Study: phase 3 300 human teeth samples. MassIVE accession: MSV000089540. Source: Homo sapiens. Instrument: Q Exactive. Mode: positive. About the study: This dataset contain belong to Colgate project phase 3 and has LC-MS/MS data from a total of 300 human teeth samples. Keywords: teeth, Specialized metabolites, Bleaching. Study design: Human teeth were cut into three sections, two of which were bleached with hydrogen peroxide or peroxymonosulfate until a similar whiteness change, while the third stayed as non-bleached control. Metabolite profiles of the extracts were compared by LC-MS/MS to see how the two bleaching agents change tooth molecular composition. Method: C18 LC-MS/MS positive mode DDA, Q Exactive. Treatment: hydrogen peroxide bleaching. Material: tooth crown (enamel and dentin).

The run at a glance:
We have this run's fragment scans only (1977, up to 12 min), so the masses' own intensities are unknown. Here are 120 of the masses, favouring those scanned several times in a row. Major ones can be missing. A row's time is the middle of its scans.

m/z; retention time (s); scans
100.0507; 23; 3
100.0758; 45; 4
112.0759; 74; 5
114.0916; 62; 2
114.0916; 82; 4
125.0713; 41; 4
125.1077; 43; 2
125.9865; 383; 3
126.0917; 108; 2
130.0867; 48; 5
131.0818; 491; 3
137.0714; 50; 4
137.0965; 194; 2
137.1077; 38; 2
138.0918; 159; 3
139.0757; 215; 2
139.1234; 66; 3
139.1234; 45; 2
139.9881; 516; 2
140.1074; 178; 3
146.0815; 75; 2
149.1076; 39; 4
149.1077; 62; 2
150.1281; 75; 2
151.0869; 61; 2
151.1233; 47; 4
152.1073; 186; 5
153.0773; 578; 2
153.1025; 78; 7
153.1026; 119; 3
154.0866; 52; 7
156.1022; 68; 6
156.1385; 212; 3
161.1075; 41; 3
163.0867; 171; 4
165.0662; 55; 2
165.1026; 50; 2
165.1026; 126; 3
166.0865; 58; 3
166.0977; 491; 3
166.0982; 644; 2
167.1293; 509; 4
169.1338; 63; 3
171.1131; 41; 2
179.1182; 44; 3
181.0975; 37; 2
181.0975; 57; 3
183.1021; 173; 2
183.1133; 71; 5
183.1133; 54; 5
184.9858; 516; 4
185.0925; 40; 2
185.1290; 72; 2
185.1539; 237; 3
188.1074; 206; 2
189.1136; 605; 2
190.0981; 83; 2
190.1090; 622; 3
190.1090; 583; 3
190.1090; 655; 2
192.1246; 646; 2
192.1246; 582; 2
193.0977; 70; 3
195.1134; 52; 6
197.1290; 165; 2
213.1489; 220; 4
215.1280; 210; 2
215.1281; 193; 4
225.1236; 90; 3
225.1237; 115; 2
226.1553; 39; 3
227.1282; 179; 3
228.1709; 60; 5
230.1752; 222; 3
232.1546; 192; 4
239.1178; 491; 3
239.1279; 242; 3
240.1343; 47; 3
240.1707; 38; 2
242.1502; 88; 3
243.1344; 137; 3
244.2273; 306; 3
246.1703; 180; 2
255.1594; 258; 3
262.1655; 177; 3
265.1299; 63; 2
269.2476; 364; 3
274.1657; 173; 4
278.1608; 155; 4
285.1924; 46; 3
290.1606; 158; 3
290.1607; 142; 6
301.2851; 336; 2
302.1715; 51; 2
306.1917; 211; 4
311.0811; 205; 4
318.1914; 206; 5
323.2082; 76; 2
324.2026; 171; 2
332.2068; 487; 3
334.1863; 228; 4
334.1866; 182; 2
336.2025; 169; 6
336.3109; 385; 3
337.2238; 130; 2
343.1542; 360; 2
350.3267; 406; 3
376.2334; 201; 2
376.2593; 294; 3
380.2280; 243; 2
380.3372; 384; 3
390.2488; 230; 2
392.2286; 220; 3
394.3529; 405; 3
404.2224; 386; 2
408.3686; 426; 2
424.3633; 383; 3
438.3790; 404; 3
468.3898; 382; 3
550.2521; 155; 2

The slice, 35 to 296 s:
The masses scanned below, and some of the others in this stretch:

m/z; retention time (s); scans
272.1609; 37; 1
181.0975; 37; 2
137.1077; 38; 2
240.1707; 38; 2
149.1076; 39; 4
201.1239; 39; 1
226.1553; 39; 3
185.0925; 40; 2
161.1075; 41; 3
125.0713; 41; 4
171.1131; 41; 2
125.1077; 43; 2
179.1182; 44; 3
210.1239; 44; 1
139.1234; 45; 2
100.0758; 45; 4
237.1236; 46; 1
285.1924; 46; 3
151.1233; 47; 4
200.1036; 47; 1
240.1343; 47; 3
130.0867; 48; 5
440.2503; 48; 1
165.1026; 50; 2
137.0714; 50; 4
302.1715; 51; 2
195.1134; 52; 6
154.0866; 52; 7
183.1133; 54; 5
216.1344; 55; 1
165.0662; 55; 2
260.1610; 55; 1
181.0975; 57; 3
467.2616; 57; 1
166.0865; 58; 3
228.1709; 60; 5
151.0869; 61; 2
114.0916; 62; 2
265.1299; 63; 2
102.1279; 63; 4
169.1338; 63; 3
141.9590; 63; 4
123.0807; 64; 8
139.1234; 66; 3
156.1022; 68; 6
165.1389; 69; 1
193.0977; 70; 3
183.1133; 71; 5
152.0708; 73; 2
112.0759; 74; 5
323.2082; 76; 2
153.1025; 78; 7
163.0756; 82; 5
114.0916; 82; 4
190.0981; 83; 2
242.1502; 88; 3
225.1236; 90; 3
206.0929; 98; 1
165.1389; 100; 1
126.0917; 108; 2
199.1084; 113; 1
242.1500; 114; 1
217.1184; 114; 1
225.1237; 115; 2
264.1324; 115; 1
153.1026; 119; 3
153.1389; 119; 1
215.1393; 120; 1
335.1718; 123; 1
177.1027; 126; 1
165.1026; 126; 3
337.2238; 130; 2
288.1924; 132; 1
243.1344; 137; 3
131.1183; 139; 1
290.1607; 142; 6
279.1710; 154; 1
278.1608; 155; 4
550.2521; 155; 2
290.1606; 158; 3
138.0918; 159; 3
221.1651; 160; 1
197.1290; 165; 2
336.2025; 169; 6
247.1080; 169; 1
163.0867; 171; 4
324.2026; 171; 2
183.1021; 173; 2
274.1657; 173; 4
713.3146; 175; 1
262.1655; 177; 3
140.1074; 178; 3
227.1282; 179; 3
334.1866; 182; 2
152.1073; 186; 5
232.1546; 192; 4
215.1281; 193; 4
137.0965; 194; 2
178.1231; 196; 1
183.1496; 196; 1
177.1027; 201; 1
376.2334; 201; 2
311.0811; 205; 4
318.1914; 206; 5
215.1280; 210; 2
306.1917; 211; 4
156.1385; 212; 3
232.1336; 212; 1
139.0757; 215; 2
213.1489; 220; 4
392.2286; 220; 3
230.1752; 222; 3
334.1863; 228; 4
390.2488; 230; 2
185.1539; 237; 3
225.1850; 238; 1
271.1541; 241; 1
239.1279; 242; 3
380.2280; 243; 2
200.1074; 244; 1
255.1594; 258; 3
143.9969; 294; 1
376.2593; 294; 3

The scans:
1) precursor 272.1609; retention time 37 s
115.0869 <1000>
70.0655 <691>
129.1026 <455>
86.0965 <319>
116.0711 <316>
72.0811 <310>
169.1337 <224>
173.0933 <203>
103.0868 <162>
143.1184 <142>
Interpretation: C12H22N3O4+; most likely C12H21N3O4 as [M+H]+. No structure assigned. Confidence 0.80. Likely class: Carboxylic acids and derivatives.
Ranked candidates for C12H21N3O4 [M+H]+:
- 13% Val-Pro-Gly, CC(C)C(N)C(=O)N1CCCC1C(=O)NCC(=O)O
- 87% none of these
Annotated peaks:
- m/z 70.0655 C4H8N+
- m/z 72.0811 C4H10N+
- m/z 86.0965 C5H12N+
- m/z 103.0868 C4H11N2O+
- m/z 115.0869 C5H11N2O+
- m/z 116.0711 C5H10NO2+
- m/z 129.1026 C6H13N2O+
- m/z 143.1184 C7H15N2O+
- m/z 169.1337 C9H17N2O+
- m/z 173.0933 C7H13N2O3+

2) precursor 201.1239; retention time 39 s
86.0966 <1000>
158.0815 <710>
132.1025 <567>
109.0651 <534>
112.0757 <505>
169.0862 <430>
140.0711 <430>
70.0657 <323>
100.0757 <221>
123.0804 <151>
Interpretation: Ion formula probably C9H17N2O3+. Confidence 0.65.
Ranked candidates for C9H16N2O3 [M+H]+:
- 10% 1-(3-aminobutanoyl)pyrrolidine-2-carboxylic acid, CC(N)CC(=O)N1CCCC1C(=O)O
- 90% none of these
Annotated peaks:
- m/z 70.0657 C4H8N+
- m/z 86.0966 C5H12N+
- m/z 100.0757 C5H10NO+
- m/z 109.0651 C7H9O+
- m/z 112.0757 C6H10NO+
- m/z 123.0804 C8H11O+
- m/z 132.1025 C6H14NO2+
- m/z 140.0711 C7H10NO2+
- m/z 158.0815 C7H12NO3+

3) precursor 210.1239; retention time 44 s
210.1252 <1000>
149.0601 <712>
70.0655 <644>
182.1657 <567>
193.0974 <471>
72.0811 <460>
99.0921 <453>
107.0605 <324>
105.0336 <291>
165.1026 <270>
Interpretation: C10H16N3O2+; most likely C10H15N3O2 as [M+H]+. No structure assigned. Confidence 0.84.
Annotated peaks:
- m/z 70.0655 C4H8N+
- m/z 72.0811 C4H10N+
- m/z 99.0921 C5H11N2+
- m/z 105.0336 C7H5O+
- m/z 107.0605 C6H7N2+
- m/z 149.0601 C9H9O2+
- m/z 165.1026 C9H13N2O+
- m/z 193.0974 C10H13N2O2+
- m/z 210.1252 precursor

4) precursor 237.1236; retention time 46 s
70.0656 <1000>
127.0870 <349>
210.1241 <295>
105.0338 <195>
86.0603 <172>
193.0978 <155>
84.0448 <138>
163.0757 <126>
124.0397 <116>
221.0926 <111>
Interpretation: Ion formula probably C12H17N2O3+. Confidence 0.75.
Annotated peaks:
- m/z 70.0656 C4H8N+
- m/z 84.0448 C4H6NO+
- m/z 86.0603 C4H8NO+
- m/z 105.0338 C7H5O+
- m/z 124.0397 C6H6NO2+
- m/z 127.0870 C6H11N2O+
- m/z 163.0757 C10H11O2+
- m/z 193.0978 C10H13N2O2+
- m/z 221.0926 C11H13N2O3+

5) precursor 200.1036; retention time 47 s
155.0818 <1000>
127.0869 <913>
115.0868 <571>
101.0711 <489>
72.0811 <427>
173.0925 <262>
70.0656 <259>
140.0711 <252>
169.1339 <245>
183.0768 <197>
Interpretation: C8H14N3O3+; most likely C8H13N3O3 as [M+H]+. No structure assigned. Confidence 0.81.
Annotated peaks:
- m/z 70.0656 C4H8N+
- m/z 72.0811 C4H10N+
- m/z 101.0711 C4H9N2O+
- m/z 115.0868 C5H11N2O+
- m/z 127.0869 C6H11N2O+
- m/z 140.0711 C7H10NO2+
- m/z 155.0818 C7H11N2O2+
- m/z 173.0925 C7H13N2O3+
- m/z 183.0768 C8H11N2O3+

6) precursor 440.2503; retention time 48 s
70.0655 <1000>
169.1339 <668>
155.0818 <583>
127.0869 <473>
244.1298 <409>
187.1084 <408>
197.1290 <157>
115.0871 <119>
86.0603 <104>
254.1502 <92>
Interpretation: C20H34N5O6+; most likely C20H33N5O6 as [M+H]+. No structure assigned. Confidence 0.94. Likely class: Polypeptides.
Ranked candidates for C20H33N5O6 [M+H]+:
- 14% CC(NC(=O)C1CCCN1C(=O)CNC(=O)C(NC(=O)C1CCCN1)C(C)C)C(=O)O (in silico)
- 86% none of these
Annotated peaks:
- m/z 70.0655 C4H8N+
- m/z 86.0603 C4H8NO+
- m/z 115.0871 C5H11N2O+
- m/z 127.0869 C6H11N2O+
- m/z 155.0818 C7H11N2O2+
- m/z 169.1339 C9H17N2O+
- m/z 187.1084 C8H15N2O3+
- m/z 197.1290 C10H17N2O2+
- m/z 244.1298 C10H18N3O4+
- m/z 254.1502 C12H20N3O3+

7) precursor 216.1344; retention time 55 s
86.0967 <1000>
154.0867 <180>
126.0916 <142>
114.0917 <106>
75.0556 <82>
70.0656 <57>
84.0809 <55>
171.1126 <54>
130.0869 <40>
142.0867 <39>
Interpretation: C9H18N3O3+; most likely C9H17N3O3 as [M+H]+. No structure assigned. Confidence 0.75.
Ranked candidates for C9H17N3O3 [M+H]+:
- 7% N-(2-amino-2-oxoethyl)-2-formamido-4-methylpentanamide, CC(C)CC(NC=O)C(=O)NCC(N)=O
- 6% CCC(C)C(NC=O)C(=O)NCC(N)=O (in silico)
- 87% none of these
Annotated peaks:
- m/z 70.0656 C4H8N+
- m/z 75.0556 C2H7N2O+
- m/z 84.0809 C5H10N+
- m/z 86.0967 C5H12N+
- m/z 114.0917 C6H12NO+
- m/z 126.0916 C7H12NO+
- m/z 130.0869 C6H12NO2+
- m/z 154.0867 C8H12NO2+
- m/z 171.1126 C8H15N2O2+

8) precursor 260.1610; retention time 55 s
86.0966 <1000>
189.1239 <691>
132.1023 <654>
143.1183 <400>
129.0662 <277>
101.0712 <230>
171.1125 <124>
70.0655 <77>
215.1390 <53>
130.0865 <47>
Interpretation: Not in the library, but it fragments like Gly-Ile (CCC(C)C(NC(=O)CN)C(=O)O) offset by +71.0371 = +C3H5NO. That gives C11H21N3O4 ([M+H]+). Treat the relationship as a lead only.
Annotated peaks:
- m/z 70.0655 C4H8N+
- m/z 86.0966 C5H12N+
- m/z 130.0865 C6H12NO2+
- m/z 132.1023 C6H14NO2+
- m/z 143.1183 C7H15N2O+
- m/z 171.1125 C8H15N2O2+
- m/z 189.1239 C8H17N2O3+
- m/z 215.1390 C10H19N2O3+

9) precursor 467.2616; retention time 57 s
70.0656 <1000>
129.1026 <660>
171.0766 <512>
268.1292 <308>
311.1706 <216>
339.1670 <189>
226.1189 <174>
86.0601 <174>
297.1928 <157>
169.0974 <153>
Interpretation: C21H35N6O6+; most likely C21H34N6O6 as [M+H]+. No structure assigned. Confidence 0.96.
Annotated peaks:
- m/z 70.0656 C4H8N+
- m/z 86.0601 C4H8NO+
- m/z 129.1026 C6H13N2O+
- m/z 169.0974 C8H13N2O2+
- m/z 171.0766 C7H11N2O3+
- m/z 226.1189 C10H16N3O3+
- m/z 268.1292 C12H18N3O4+
- m/z 297.1928 C14H25N4O3+
- m/z 339.1670 C15H23N4O5+

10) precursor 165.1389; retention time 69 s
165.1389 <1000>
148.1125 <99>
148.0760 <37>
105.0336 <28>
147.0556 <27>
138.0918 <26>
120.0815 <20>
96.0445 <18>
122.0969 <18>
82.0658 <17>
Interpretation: Ion formula C10H17N2+; adduct and structure open. Confidence 0.97.
Annotated peaks:
- m/z 82.0658 C5H8N+
- m/z 120.0815 C8H10N+
- m/z 122.0969 C8H12N+
- m/z 148.1125 C10H14N+
- m/z 165.1389 precursor

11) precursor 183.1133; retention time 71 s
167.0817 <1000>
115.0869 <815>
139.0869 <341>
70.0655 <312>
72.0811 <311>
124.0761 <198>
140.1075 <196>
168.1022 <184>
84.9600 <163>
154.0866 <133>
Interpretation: Ion formula probably C9H15N2O2+. This scan alone may not settle the call. Confidence 0.71.
Annotated peaks:
- m/z 70.0655 C4H8N+
- m/z 72.0811 C4H10N+
- m/z 115.0869 C5H11N2O+
- m/z 124.0761 C7H10NO+
- m/z 139.0869 C7H11N2O+
- m/z 140.1075 C8H14NO+
- m/z 154.0866 C8H12NO2+
- m/z 167.0817 C8H11N2O2+

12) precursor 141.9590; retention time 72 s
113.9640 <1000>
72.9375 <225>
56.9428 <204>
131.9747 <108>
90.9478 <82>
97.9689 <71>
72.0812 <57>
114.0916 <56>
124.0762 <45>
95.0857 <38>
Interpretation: Reads as iron adduct ion (FeC3H4NO2+). Confidence 0.97.

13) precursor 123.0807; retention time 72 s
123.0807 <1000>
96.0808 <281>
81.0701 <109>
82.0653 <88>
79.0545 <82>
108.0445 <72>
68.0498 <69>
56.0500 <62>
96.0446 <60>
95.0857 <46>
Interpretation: C8H11O+; most likely C8H10O as [M+H]+. No structure assigned.

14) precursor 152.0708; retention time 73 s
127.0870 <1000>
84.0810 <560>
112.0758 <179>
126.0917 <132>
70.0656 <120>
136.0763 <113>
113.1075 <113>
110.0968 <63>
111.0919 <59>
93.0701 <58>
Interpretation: Ion formula C8H10NO2+; adduct and structure open. Much of the strong signal is not assigned to this ion.

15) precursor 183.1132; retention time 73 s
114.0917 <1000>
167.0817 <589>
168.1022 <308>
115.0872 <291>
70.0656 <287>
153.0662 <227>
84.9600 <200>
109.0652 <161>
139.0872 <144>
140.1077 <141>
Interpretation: Ion formula probably C9H15N2O2+. Confidence 0.65.
Annotated peaks:
- m/z 70.0656 C4H8N+
- m/z 109.0652 C7H9O+
- m/z 114.0917 C6H12NO+
- m/z 115.0872 C5H11N2O+
- m/z 139.0872 C7H11N2O+
- m/z 140.1077 C8H14NO+
- m/z 153.0662 C7H9N2O2+
- m/z 167.0817 C8H11N2O2+

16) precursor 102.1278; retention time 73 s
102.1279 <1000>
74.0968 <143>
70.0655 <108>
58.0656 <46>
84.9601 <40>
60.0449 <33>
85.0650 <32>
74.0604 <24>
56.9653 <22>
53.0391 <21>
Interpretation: C6H16N+; most likely C6H15N as [M+H]+. No structure assigned.

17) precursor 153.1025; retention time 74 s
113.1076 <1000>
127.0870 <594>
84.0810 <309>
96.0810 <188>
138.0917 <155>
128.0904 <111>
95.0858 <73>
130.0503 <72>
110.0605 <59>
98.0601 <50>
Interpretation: Ion formula probably C8H13N2O+. Confidence 0.71.
Annotated peaks:
- m/z 84.0810 C5H10N+
- m/z 95.0858 C7H11+
- m/z 96.0810 C6H10N+
- m/z 98.0601 C5H8NO+
- m/z 110.0605 C6H8NO+
- m/z 127.0870 C6H11N2O+

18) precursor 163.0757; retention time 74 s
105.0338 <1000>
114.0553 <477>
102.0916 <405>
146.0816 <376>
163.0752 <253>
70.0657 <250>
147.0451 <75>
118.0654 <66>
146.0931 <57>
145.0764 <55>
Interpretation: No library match. No confident formula. Small ions: 118.0654 C8H8N+, 102.0916 C5H12NO+, 70.0657 C4H8N+. Possible markers: 70.0657 (proline immonium).

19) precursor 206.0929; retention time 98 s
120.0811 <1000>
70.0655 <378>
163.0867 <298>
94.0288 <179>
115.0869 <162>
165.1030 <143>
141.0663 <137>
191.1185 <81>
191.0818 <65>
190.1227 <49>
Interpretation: Ion formula probably C10H12N3O2+. Confidence 0.56.
Annotated peaks:
- m/z 70.0655 C4H8N+
- m/z 94.0288 C5H4NO+
- m/z 120.0811 C8H10N+
- m/z 141.0663 C6H9N2O2+
- m/z 163.0867 C9H11N2O+

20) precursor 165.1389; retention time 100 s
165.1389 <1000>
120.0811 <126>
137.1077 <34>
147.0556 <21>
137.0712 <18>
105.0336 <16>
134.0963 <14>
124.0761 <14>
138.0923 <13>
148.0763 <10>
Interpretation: Ion formula C10H17N2+; adduct and structure open. Confidence 0.99.
Annotated peaks:
- m/z 120.0811 C8H10N+
- m/z 134.0963 C9H12N+
- m/z 137.1077 C8H13N2+
- m/z 165.1389 precursor

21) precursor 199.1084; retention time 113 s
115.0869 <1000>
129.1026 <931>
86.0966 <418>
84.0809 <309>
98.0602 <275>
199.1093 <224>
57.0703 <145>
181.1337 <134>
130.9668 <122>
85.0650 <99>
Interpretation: Ion formula probably C9H15N2O3+. Confidence 0.81.
Annotated peaks:
- m/z 57.0703 C4H9+
- m/z 84.0809 C5H10N+
- m/z 85.0650 C5H9O+
- m/z 86.0966 C5H12N+
- m/z 98.0602 C5H8NO+
- m/z 115.0869 C5H11N2O+
- m/z 129.1026 C6H13N2O+
- m/z 199.1093 precursor

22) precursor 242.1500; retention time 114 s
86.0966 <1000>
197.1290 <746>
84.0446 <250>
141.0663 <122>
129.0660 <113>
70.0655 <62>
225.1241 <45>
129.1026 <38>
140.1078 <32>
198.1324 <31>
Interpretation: [M+H]+ of C11H19N3O3; a weak lead is CC(C)CC1NC(=O)C(CCC(N)=O)NC1=O or something close to it. Confidence 0.51.
Annotated peaks:
- m/z 70.0655 C4H8N+
- m/z 84.0446 C4H6NO+
- m/z 86.0966 C5H12N+
- m/z 129.0660 C5H9N2O2+
- m/z 141.0663 C6H9N2O2+
- m/z 197.1290 C10H17N2O2+
- m/z 225.1241 C11H17N2O3+

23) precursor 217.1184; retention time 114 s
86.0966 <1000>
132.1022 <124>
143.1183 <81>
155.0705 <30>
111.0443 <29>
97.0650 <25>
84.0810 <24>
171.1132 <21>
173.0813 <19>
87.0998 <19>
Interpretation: C9H17N2O4+; most likely C9H16N2O4 as [M+H]+. No structure assigned. Confidence 0.99. Likely class: Carboxylic acids and derivatives.
Ranked candidates for C9H16N2O4 [M+H]+:
- 18% 2-[(2-formamidoacetyl)amino]-4-methylpentanoic acid, CC(C)CC(NC(=O)CNC=O)C(=O)O
- 82% none of these
Annotated peaks:
- m/z 86.0966 C5H12N+
- m/z 132.1022 C6H14NO2+
- m/z 143.1183 C7H15N2O+

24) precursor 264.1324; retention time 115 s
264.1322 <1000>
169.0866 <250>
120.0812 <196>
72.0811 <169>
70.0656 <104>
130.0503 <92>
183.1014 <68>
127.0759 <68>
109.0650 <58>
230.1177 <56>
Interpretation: Appears at about the same time as scan 22, and together they fit one molecule, C11H19N3O3, as [M+H]+ there and [M+Na]+ here. So this ion is probably C11H19N3NaO3+.
Annotated peaks:
- m/z 70.0656 C4H8N+
- m/z 72.0811 C4H10N+
- m/z 109.0650 C7H9O+
- m/z 120.0812 C8H10N+
- m/z 127.0759 C7H11O2+
- m/z 130.0503 C5H8NO3+
- m/z 169.0866 C9H13O3+
- m/z 183.1014 C10H15O3+
- m/z 264.1322 precursor

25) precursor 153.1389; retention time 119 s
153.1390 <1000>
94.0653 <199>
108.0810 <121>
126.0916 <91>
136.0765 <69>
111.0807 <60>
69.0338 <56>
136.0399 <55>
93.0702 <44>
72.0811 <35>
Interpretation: Ion formula C9H17N2+; adduct and structure open. Confidence 0.91.
Annotated peaks:
- m/z 72.0811 C4H10N+
- m/z 93.0702 C7H9+
- m/z 94.0653 C6H8N+
- m/z 108.0810 C7H10N+
- m/z 153.1390 precursor

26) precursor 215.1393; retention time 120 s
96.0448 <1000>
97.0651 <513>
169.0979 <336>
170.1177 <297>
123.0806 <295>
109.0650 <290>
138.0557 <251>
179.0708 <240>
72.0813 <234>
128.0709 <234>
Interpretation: Ion formula probably C10H19N2O3+. Confidence 0.70.
Annotated peaks:
- m/z 72.0813 C4H10N+
- m/z 96.0448 C5H6NO+
- m/z 97.0651 C6H9O+
- m/z 109.0650 C7H9O+
- m/z 123.0806 C8H11O+
- m/z 128.0709 C6H10NO2+
- m/z 138.0557 C7H8NO2+
- m/z 169.0979 C8H13N2O2+
- m/z 170.1177 C9H16NO2+

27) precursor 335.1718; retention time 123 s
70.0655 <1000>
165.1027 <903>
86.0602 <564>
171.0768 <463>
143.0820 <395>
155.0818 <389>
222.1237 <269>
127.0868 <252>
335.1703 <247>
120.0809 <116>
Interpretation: C16H23N4O4+; most likely C16H22N4O4 as [M+H]+. No structure assigned. Confidence 0.98.
Annotated peaks:
- m/z 70.0655 C4H8N+
- m/z 86.0602 C4H8NO+
- m/z 120.0809 C8H10N+
- m/z 127.0868 C6H11N2O+
- m/z 143.0820 C6H11N2O2+
- m/z 155.0818 C7H11N2O2+
- m/z 165.1027 C9H13N2O+
- m/z 171.0768 C7H11N2O3+
- m/z 222.1237 C11H16N3O2+
- m/z 335.1703 precursor

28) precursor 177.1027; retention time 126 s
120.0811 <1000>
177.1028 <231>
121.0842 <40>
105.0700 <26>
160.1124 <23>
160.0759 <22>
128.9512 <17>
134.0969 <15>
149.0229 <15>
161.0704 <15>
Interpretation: C10H13N2O+; most likely C10H12N2O as [M+H]+. No structure assigned. Confidence 0.83.
Annotated peaks:
- m/z 120.0811 C8H10N+
- m/z 177.1028 precursor

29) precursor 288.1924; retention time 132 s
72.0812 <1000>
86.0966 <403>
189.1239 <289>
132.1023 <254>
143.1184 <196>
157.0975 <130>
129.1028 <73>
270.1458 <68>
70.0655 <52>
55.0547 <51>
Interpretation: C13H26N3O4+; most likely C13H25N3O4 as [M+H]+. No structure assigned. Confidence 1.00. Likely class: Polypeptides.
Ranked candidates for C13H25N3O4 [M+H]+:
- 36% Val-Gly-Ile, CCC(C)C(NC(=O)CNC(=O)C(N)C(C)C)C(=O)O
- 9% Val-Gly-Leu, CC(C)CC(NC(=O)CNC(=O)C(N)C(C)C)C(=O)O
- 55% none of these
Annotated peaks:
- m/z 55.0547 C4H7+
- m/z 70.0655 C4H8N+
- m/z 72.0812 C4H10N+
- m/z 86.0966 C5H12N+
- m/z 129.1028 C6H13N2O+
- m/z 132.1023 C6H14NO2+
- m/z 143.1184 C7H15N2O+
- m/z 157.0975 C7H13N2O2+
- m/z 189.1239 C8H17N2O3+

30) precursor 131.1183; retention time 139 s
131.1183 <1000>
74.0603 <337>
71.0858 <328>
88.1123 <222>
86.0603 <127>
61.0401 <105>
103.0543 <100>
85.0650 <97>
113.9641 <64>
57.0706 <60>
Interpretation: C6H15N2O+; most likely C6H14N2O as [M+H]+. No structure assigned. Confidence 0.95.
Ranked candidates for C6H14N2O [M+H]+:
- 20% pentylurea, CCCCCNC(N)=O
- 4% 3-methylbutylurea, CC(C)CCNC(N)=O
- 76% none of these
Annotated peaks:
- m/z 57.0706 C4H9+
- m/z 71.0858 C5H11+
- m/z 74.0603 C3H8NO+
- m/z 85.0650 C5H9O+
- m/z 86.0603 C4H8NO+
- m/z 88.1123 C5H14N+
- m/z 131.1183 precursor

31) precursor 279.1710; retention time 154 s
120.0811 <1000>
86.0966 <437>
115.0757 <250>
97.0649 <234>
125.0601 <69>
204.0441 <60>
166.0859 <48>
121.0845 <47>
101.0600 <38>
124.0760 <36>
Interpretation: C15H23N2O3+; most likely C15H22N2O3 as [M+H]+. No structure assigned. Confidence 0.95. Likely class: Carboxylic acids and derivatives.
Annotated peaks:
- m/z 86.0966 C5H12N+
- m/z 97.0649 C6H9O+
- m/z 115.0757 C6H11O2+
- m/z 120.0811 C8H10N+
- m/z 125.0601 C7H9O2+
- m/z 166.0859 C9H12NO2+

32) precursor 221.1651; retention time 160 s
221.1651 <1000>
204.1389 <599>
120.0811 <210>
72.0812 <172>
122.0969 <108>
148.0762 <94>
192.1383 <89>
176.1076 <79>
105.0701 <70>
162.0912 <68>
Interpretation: C13H21N2O+; most likely C13H20N2O as [M+H]+. No structure assigned. Confidence 0.87.
Annotated peaks:
- m/z 72.0812 C4H10N+
- m/z 105.0701 C8H9+
- m/z 120.0811 C8H10N+
- m/z 122.0969 C8H12N+
- m/z 148.0762 C9H10NO+
- m/z 162.0912 C10H12NO+
- m/z 176.1076 C11H14NO+
- m/z 192.1383 C12H18NO+
- m/z 204.1389 C13H18NO+
- m/z 221.1651 precursor

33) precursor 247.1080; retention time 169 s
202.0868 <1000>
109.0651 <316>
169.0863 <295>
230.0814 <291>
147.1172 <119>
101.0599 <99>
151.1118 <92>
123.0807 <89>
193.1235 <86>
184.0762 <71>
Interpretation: Ion formula C13H15N2O3+; adduct and structure open. Confidence 1.00.
Annotated peaks:
- m/z 101.0599 C5H9O2+
- m/z 109.0651 C7H9O+
- m/z 123.0807 C8H11O+
- m/z 147.1172 C11H15+
- m/z 151.1118 C10H15O+
- m/z 169.0863 C9H13O3+
- m/z 184.0762 C12H10NO+
- m/z 202.0868 C12H12NO2+
- m/z 230.0814 C13H12NO3+

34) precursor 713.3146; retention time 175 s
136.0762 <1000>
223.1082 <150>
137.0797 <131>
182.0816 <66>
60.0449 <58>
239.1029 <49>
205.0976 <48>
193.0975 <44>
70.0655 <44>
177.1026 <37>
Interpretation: Ion formula C34H45N6O11+; adduct and structure open. Confidence 0.99. Likely class: Polypeptides.
Annotated peaks:
- m/z 60.0449 C2H6NO+
- m/z 70.0655 C4H8N+
- m/z 136.0762 C8H10NO+
- m/z 182.0816 C9H12NO3+
- m/z 193.0975 C10H13N2O2+
- m/z 205.0976 C11H13N2O2+
- m/z 223.1082 C11H15N2O3+
- m/z 239.1029 C11H15N2O4+

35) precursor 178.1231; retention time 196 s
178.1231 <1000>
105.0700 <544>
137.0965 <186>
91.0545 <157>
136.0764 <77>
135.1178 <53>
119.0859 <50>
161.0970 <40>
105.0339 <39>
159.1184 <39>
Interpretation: Ion formula C11H16NO+; adduct and structure open. Confidence 1.00.
Annotated peaks:
- m/z 91.0545 C7H7+
- m/z 105.0339 C7H5O+
- m/z 105.0700 C8H9+
- m/z 119.0859 C9H11+
- m/z 135.1178 C10H15+
- m/z 136.0764 C8H10NO+
- m/z 137.0965 C9H13O+
- m/z 161.0970 C11H13O+
- m/z 178.1231 precursor

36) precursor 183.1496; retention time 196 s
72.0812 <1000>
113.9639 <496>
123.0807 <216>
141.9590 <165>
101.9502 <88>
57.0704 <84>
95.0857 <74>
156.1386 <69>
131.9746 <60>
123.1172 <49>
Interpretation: C10H19N2O+; most likely C10H18N2O as [M+H]+. No structure assigned. Confidence 0.94.
Annotated peaks:
- m/z 57.0704 C4H9+
- m/z 72.0812 C4H10N+
- m/z 95.0857 C7H11+
- m/z 123.0807 C8H11O+
- m/z 123.1172 C9H15+
- m/z 156.1386 C9H18NO+

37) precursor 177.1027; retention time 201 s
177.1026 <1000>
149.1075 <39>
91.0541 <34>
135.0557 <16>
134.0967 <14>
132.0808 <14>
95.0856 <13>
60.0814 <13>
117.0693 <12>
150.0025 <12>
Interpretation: Ion formula C10H13N2O+; adduct and structure open. Confidence 0.98.
Ranked candidates for C10H12N2O [M+H]+:
- 28% 6,6-dimethyl-1,3-dihydrocyclohepta[d]imidazol-2-one, CC1(C)C=Cc2[nH]c(=O)[nH]c2C=C1
- 72% none of these
Annotated peaks:
- m/z 91.0541 C7H7+
- m/z 95.0856 C7H11+
- m/z 117.0693 C9H9+
- m/z 132.0808 C9H10N+
- m/z 134.0967 C9H12N+
- m/z 135.0557 C7H7N2O+
- m/z 149.1075 C9H13N2+
- m/z 177.1026 precursor

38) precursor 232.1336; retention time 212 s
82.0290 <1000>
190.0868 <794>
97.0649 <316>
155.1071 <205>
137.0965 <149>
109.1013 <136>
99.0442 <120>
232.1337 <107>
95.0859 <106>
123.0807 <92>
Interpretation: Ion formula C14H18NO2+; adduct and structure open. Confidence 0.91.
Annotated peaks:
- m/z 82.0290 C4H4NO+
- m/z 95.0859 C7H11+
- m/z 97.0649 C6H9O+
- m/z 99.0442 C5H7O2+
- m/z 109.1013 C8H13+
- m/z 123.0807 C8H11O+
- m/z 137.0965 C9H13O+
- m/z 155.1071 C9H15O2+
- m/z 190.0868 C11H12NO2+
- m/z 232.1337 precursor

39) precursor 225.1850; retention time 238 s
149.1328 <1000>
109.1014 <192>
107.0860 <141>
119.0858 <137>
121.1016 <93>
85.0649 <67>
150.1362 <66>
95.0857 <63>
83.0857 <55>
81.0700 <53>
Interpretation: C14H25O2+; most likely C14H24O2 as [M+H]+. No structure assigned. Confidence 0.90.
Annotated peaks:
- m/z 81.0700 C6H9+
- m/z 83.0857 C6H11+
- m/z 85.0649 C5H9O+
- m/z 95.0857 C7H11+
- m/z 107.0860 C8H11+
- m/z 109.1014 C8H13+
- m/z 119.0858 C9H11+
- m/z 121.1016 C9H13+
- m/z 149.1328 C11H17+

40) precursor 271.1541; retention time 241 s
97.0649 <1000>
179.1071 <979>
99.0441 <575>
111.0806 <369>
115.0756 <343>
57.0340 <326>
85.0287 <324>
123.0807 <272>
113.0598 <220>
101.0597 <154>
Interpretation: Ion formula C14H23O5+; adduct and structure open. Confidence 0.91.
Annotated peaks:
- m/z 57.0340 C3H5O+
- m/z 85.0287 C4H5O2+
- m/z 97.0649 C6H9O+
- m/z 99.0441 C5H7O2+
- m/z 101.0597 C5H9O2+
- m/z 111.0806 C7H11O+
- m/z 113.0598 C6H9O2+
- m/z 115.0756 C6H11O2+
- m/z 123.0807 C8H11O+
- m/z 179.1071 C11H15O2+

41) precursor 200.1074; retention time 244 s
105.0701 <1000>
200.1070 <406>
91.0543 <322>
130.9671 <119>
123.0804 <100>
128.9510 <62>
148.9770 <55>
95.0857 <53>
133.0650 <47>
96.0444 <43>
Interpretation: Ion formula C13H14NO+; adduct and structure open. Confidence 0.98.
Annotated peaks:
- m/z 91.0543 C7H7+
- m/z 95.0857 C7H11+
- m/z 96.0444 C5H6NO+
- m/z 105.0701 C8H9+
- m/z 123.0804 C8H11O+
- m/z 133.0650 C9H9O+
- m/z 200.1070 precursor

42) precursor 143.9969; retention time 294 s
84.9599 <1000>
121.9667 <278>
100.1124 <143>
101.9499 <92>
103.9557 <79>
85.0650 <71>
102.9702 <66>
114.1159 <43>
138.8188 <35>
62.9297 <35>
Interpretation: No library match. No confident formula.

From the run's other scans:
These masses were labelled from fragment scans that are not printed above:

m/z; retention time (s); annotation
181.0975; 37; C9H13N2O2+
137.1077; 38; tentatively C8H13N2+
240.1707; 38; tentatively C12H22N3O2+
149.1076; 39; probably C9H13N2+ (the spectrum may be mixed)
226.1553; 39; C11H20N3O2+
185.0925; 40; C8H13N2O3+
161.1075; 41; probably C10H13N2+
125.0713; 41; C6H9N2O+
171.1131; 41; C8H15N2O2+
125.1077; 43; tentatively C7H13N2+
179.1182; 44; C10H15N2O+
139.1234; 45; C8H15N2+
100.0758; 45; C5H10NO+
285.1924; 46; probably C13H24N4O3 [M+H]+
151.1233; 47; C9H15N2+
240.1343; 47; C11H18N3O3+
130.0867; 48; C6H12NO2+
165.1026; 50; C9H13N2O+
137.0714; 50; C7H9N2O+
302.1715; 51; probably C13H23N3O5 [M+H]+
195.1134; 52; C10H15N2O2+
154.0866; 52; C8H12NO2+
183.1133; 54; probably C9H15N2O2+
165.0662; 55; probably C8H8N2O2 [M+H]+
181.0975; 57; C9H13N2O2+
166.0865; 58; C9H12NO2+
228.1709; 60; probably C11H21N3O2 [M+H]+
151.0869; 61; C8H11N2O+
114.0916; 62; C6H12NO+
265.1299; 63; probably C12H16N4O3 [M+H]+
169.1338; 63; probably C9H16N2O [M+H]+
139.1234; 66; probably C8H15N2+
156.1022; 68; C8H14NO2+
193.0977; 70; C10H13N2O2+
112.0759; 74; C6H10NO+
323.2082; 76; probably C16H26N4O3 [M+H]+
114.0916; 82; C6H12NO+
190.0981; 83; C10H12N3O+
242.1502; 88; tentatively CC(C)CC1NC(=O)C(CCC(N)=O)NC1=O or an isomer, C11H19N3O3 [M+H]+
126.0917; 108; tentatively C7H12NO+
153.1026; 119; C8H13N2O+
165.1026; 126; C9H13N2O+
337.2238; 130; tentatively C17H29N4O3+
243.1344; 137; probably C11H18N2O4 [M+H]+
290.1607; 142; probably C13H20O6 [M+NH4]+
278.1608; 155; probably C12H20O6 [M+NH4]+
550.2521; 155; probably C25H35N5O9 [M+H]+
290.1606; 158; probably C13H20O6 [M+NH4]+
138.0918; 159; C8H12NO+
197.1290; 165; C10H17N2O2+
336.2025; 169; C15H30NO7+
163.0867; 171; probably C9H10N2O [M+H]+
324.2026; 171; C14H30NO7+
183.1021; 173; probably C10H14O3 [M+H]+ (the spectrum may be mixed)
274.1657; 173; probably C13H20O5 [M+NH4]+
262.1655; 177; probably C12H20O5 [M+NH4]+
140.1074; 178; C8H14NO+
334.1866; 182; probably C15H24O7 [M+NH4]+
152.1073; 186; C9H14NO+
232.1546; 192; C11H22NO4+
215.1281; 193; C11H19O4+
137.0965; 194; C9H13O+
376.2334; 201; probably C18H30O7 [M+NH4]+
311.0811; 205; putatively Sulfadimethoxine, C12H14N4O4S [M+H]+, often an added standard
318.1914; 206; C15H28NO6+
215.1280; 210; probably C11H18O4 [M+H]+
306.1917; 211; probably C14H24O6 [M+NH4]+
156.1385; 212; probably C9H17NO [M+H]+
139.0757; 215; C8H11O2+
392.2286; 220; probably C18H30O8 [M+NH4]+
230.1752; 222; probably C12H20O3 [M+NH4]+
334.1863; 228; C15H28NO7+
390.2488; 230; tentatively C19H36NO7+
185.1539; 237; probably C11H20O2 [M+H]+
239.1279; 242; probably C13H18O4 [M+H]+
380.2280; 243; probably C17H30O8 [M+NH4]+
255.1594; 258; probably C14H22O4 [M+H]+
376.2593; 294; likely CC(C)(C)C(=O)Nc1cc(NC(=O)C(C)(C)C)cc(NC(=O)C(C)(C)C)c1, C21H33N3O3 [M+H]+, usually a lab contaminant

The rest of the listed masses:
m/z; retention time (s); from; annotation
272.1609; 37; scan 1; probably C12H21N3O4 [M+H]+
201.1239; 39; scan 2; tentatively C9H17N2O3+
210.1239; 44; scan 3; probably C10H15N3O2 [M+H]+
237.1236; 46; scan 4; tentatively C12H17N2O3+
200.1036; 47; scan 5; probably C8H13N3O3 [M+H]+
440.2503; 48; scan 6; probably C20H33N5O6 [M+H]+
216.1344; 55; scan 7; probably C9H17N3O3 [M+H]+
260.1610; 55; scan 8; probably C11H21N3O4 [M+H]+
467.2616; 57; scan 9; probably C21H34N6O6 [M+H]+
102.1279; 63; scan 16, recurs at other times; probably C6H15N [M+H]+ (perhaps background, or a peak's tail)
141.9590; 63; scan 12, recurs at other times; probably an iron adduct ion (perhaps background, or a peak's tail)
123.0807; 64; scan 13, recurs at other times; probably C8H10O [M+H]+ (perhaps background, or a peak's tail)
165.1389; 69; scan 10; C10H17N2+
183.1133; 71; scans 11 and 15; tentatively C9H15N2O2+
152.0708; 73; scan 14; probably C8H10NO2+ (the spectrum may be mixed)
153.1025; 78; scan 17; tentatively C8H13N2O+
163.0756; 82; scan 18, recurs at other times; not assigned (perhaps background, or a peak's tail)
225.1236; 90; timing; probably [M+H-NH3]+ of the molecule that gives 242.1502 (tentatively CC(C)CC1NC(=O)C(CCC(N)=O)NC1=O or an isomer)
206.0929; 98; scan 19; tentatively C10H12N3O2+
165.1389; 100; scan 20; C10H17N2+
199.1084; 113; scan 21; tentatively C9H15N2O3+
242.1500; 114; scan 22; tentatively CC(C)CC1NC(=O)C(CCC(N)=O)NC1=O or an isomer, C11H19N3O3 [M+H]+
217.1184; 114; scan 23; probably C9H16N2O4 [M+H]+
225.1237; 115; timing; probably [M+H-NH3]+ of the molecule that gives 242.1500 (tentatively CC(C)CC1NC(=O)C(CCC(N)=O)NC1=O or an isomer)
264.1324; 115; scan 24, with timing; probably [M+Na]+ of the molecule that gives 242.1500 (tentatively CC(C)CC1NC(=O)C(CCC(N)=O)NC1=O or an isomer)
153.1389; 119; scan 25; C9H17N2+
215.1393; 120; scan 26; tentatively C10H19N2O3+
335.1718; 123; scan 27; probably C16H22N4O4 [M+H]+
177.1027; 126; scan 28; probably C10H12N2O [M+H]+
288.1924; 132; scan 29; probably C13H25N3O4 [M+H]+
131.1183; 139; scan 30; probably C6H14N2O [M+H]+
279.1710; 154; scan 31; probably C15H22N2O3 [M+H]+
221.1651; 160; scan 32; probably C13H20N2O [M+H]+
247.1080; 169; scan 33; C13H15N2O3+
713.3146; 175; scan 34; C34H45N6O11+
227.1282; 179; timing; probably [M+H-H2O]+ of the molecule that gives 262.1655 (C12H20O5)
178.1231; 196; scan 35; C11H16NO+
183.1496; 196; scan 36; probably C10H18N2O [M+H]+
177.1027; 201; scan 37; C10H13N2O+
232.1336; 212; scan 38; C14H18NO2+
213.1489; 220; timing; probably [M+H]+ of the molecule that gives 230.1752 (C12H20O3)
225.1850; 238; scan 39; probably C14H24O2 [M+H]+
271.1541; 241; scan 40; C14H23O5+
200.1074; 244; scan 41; C13H14NO+
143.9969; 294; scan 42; not assigned

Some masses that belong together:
- At 88 s, 2 masses probably come from one molecule, tentatively CC(C)CC1NC(=O)C(CCC(N)=O)NC1=O or an isomer (C11H19N3O3): 242.1502 [M+H]+ and 225.1236 [M+H-NH3]+.
- At 114 s, 3 masses probably come from one molecule, tentatively CC(C)CC1NC(=O)C(CCC(N)=O)NC1=O or an isomer (C11H19N3O3): 242.1500 [M+H]+, 264.1324 [M+Na]+ and 225.1237 [M+H-NH3]+.
- At 177 s, 2 masses probably come from one molecule, C12H20O5: 262.1655 [M+NH4]+ and 227.1282 [M+H-H2O]+.
- At 222 s, 2 masses probably come from one molecule, C12H20O3: 230.1752 [M+NH4]+ and 213.1489 [M+H]+.